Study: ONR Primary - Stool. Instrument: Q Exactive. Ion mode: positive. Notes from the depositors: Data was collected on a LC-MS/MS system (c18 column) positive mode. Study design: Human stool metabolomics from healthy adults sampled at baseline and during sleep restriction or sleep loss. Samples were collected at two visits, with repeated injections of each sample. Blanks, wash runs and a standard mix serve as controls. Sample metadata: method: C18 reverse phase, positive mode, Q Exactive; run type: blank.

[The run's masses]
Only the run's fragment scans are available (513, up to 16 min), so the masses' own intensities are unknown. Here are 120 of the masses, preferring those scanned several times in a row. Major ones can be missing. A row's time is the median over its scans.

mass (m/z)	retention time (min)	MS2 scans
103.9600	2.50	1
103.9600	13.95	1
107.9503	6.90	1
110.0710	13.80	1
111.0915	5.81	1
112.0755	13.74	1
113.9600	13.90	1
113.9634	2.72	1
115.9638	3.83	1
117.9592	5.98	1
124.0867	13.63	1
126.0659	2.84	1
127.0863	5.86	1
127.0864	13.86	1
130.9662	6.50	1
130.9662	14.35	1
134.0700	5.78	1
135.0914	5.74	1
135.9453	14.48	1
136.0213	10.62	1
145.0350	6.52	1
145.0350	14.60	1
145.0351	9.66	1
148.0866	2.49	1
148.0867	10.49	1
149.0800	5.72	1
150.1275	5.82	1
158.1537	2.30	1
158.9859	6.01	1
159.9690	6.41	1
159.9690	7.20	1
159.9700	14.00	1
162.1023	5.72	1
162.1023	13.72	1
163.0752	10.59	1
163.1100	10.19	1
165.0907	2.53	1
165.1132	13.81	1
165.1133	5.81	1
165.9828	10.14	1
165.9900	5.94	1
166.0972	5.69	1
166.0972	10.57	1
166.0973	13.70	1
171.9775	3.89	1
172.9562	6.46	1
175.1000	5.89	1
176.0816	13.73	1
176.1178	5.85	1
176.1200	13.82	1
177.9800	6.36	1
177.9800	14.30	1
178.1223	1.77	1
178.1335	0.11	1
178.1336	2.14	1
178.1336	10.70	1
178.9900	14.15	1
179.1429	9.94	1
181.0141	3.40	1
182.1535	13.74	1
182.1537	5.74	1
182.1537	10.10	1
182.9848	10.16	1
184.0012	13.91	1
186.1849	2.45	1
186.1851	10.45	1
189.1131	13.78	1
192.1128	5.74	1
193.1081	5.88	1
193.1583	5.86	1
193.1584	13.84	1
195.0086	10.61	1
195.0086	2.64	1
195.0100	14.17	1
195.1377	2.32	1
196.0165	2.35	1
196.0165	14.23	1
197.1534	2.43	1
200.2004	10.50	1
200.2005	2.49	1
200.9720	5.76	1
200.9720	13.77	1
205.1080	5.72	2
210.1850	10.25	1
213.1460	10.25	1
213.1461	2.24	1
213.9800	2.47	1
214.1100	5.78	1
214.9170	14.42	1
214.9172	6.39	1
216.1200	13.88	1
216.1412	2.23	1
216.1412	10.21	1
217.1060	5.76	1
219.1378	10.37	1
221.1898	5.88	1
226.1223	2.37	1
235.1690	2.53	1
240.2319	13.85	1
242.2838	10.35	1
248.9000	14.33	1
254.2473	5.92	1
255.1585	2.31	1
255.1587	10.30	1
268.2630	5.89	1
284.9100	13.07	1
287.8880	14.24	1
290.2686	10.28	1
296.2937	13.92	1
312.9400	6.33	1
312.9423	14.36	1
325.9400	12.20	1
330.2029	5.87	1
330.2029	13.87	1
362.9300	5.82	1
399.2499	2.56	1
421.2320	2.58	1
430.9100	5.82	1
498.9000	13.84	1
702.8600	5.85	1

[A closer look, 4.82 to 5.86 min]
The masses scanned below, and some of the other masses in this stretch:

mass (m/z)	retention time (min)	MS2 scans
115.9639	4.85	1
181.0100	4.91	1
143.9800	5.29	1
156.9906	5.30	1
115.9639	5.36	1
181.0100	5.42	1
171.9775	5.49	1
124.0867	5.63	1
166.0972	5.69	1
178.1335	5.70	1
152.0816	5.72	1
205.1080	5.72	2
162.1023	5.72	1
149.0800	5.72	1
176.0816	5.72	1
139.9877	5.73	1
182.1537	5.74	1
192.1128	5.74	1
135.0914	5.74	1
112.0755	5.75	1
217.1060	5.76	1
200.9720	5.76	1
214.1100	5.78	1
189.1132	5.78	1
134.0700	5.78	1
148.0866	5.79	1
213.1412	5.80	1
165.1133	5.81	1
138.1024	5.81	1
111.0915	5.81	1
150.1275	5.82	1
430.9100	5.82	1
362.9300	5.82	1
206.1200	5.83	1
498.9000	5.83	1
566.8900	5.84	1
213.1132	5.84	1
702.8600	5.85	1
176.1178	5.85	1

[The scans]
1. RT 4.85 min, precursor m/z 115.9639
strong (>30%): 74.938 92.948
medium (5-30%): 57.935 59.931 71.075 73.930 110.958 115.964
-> Reads as inorganic or metal-containing ion.

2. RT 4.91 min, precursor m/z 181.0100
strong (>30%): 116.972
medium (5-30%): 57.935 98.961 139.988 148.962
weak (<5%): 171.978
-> Reads as inorganic or metal-containing ion.

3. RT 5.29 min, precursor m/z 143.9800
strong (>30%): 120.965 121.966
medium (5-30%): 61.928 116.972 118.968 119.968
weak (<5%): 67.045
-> Reads as inorganic or metal-containing ion.

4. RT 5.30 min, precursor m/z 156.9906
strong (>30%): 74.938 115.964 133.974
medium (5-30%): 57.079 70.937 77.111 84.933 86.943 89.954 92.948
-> Reads as inorganic or metal-containing ion.

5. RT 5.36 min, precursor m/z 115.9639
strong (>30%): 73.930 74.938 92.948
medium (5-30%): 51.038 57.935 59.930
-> Reads as inorganic or metal-containing ion.

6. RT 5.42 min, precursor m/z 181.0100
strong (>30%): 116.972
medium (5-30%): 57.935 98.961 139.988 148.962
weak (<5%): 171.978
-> Reads as inorganic or metal-containing ion.

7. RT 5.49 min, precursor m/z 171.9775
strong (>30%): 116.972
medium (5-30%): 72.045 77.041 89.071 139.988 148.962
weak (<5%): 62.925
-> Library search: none. No formula scored well.

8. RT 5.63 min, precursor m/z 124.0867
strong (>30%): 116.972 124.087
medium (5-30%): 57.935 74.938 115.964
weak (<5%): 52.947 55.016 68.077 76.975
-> Reads as inorganic or metal-containing ion.

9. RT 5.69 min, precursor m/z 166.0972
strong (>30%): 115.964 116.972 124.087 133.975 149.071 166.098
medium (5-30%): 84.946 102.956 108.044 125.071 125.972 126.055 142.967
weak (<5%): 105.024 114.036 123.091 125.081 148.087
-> Ion formula C8H12N3O+; adduct and structure open. This scan alone may not settle the call.

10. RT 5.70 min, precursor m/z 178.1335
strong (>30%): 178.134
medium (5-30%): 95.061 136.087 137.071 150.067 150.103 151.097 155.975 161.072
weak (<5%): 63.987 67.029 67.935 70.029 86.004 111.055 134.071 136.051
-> C10H16N3+; most likely C10H15N3 as [M+H]+. No structure assigned.

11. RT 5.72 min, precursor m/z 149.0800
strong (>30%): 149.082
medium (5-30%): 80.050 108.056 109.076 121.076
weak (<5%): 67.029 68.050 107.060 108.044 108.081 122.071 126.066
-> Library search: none. No formula scored well.

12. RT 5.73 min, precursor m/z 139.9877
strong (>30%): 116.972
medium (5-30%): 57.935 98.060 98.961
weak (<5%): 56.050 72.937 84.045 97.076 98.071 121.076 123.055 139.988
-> Likely nickel adduct ion: NiC4H6N2+.

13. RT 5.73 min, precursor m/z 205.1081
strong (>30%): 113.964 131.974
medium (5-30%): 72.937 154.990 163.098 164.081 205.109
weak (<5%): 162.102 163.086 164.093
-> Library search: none. No formula scored well. Precursor loses C2H2O to 163.098.

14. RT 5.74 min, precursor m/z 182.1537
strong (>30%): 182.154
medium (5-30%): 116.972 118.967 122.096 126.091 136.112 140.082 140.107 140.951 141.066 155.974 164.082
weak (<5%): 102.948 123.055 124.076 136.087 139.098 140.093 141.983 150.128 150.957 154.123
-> Best ion formula, uncertain: C11H20NO+. This scan alone may not settle the call.

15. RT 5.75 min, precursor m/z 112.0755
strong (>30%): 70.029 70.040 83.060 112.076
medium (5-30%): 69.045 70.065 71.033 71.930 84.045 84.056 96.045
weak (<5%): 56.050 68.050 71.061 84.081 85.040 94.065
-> C6H10NO+; most likely C6H9NO as [M+H]+. No structure assigned.
Peaks:
112.076 precursor
96.045 C5H6NO+ (CH4 lost)
84.045 C4H6NO+ (C2H4 lost)
70.065 C4H8N+ (C2H2O lost)
70.029 C3H4NO+ (C3H6 lost)

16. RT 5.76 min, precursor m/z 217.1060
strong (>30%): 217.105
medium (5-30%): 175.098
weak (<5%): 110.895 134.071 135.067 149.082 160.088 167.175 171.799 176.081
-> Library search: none. No formula scored well.

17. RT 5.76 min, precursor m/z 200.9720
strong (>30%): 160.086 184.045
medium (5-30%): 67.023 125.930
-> Reads as inorganic or metal-containing ion. This scan alone may not settle the call.

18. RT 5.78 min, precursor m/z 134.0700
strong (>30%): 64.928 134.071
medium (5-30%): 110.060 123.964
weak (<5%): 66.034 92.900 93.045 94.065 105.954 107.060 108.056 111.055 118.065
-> C7H8N3+; most likely C7H7N3 as [M+H]+. No structure assigned.

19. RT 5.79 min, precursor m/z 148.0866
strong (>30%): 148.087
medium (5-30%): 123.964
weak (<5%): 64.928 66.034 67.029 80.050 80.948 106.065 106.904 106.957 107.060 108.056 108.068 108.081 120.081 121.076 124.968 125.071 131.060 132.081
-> Ion formula C8H10N3+; adduct and structure open.

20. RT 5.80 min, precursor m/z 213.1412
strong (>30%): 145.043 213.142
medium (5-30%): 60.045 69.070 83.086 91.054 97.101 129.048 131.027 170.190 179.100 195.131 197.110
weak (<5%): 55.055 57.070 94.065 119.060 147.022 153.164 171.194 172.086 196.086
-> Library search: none. No formula scored well. Precursor loses H2O to 195.131.

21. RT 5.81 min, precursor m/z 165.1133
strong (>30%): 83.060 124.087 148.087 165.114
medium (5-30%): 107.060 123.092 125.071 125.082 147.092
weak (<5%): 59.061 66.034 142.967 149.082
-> Ion formula C8H13N4+; adduct and structure open.
Peaks:
165.114 precursor
148.087 C8H10N3+ (NH3 lost)
125.082 C5H9N4+ (C3H4 lost)
124.087 C6H10N3+ (C2H3N lost)
123.092 C7H11N2+ (CH2N2 lost)
107.060 C6H7N2+ (C2H6N2 lost)
83.060 C4H7N2+ (C4H6N2 lost)
66.034 C4H4N+ (C4H9N3 lost)

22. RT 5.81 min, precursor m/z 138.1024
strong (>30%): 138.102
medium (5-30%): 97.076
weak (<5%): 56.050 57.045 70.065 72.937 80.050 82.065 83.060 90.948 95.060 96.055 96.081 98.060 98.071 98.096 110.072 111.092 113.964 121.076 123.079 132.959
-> Ion formula C7H12N3+; adduct and structure open.
Peaks:
138.102 precursor
121.076 C7H9N2+ (NH3 lost)
111.092 C6H11N2+ (HCN lost)
110.072 C5H8N3+ (C2H4 lost)
98.096 C6H12N+ (CN2 lost)
98.071 C4H8N3+ (C3H4 lost)
97.076 C5H9N2+ (C2H3N lost)
96.081 C6H10N+ (CH2N2 lost)
96.055 C4H6N3+ (C3H6 lost)
95.060 C5H7N2+ (C2H5N lost)
83.060 C4H7N2+ (C3H5N lost)
82.065 C5H8N+ (C2H4N2 lost)
80.050 C5H6N+ (C2H6N2 lost)
70.065 C4H8N+ (C3H4N2 lost)
57.045 C2H5N2+ (C5H7N lost)
56.050 C3H6N+ (C4H6N2 lost)

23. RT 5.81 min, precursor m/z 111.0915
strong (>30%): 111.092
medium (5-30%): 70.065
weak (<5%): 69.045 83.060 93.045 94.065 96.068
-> Ion formula C6H11N2+; adduct and structure open.
Peaks:
111.092 precursor
83.060 C4H7N2+ (C2H4 lost)
70.065 C4H8N+ (C2H3N lost)
69.045 C3H5N2+ (C3H6 lost)

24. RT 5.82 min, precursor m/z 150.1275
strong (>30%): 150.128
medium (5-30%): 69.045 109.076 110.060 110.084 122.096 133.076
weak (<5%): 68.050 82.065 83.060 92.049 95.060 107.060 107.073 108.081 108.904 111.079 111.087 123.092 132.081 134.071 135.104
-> Ion formula C10H16N+; adduct and structure open.

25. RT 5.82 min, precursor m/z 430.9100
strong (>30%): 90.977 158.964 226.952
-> Reads as salt cluster ion.

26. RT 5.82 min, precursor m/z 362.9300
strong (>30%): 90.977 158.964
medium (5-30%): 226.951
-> Reads as salt cluster ion.

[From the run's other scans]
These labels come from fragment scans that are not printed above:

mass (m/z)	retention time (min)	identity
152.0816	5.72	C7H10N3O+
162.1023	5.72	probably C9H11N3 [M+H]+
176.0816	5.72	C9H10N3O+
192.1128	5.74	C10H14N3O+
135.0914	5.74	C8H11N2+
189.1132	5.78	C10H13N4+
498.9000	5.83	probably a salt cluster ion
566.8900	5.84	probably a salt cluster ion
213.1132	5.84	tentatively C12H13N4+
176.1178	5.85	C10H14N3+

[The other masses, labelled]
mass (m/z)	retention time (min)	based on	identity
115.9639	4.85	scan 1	probably an inorganic or metal-containing ion
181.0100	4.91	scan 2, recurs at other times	probably an inorganic or metal-containing ion (perhaps background, or a peak's tail)
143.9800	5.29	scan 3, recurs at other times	probably an inorganic or metal-containing ion (perhaps background, or a peak's tail)
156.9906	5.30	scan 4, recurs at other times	probably an inorganic or metal-containing ion (perhaps background, or a peak's tail)
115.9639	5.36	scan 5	probably an inorganic or metal-containing ion
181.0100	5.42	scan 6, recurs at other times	probably an inorganic or metal-containing ion (perhaps background, or a peak's tail)
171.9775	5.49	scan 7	unknown
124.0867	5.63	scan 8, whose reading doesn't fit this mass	unknown
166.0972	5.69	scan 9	probably C8H12N3O+
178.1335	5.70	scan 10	probably C10H15N3 [M+H]+
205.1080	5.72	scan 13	unknown
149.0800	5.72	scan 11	unknown
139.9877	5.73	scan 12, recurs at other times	probably a nickel adduct ion (perhaps background, or a peak's tail)
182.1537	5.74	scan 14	tentatively C11H20NO+
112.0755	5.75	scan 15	probably C6H9NO [M+H]+
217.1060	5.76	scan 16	unknown
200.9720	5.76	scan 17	probably an inorganic or metal-containing ion
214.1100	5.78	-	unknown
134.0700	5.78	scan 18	probably C7H7N3 [M+H]+
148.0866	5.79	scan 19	probably C8H10N3+
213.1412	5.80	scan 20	unknown
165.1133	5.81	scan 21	C8H13N4+
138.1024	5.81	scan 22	C7H12N3+
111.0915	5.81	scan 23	C6H11N2+
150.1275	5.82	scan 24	probably C10H16N+
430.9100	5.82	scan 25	probably a salt cluster ion
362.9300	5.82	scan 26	probably a salt cluster ion
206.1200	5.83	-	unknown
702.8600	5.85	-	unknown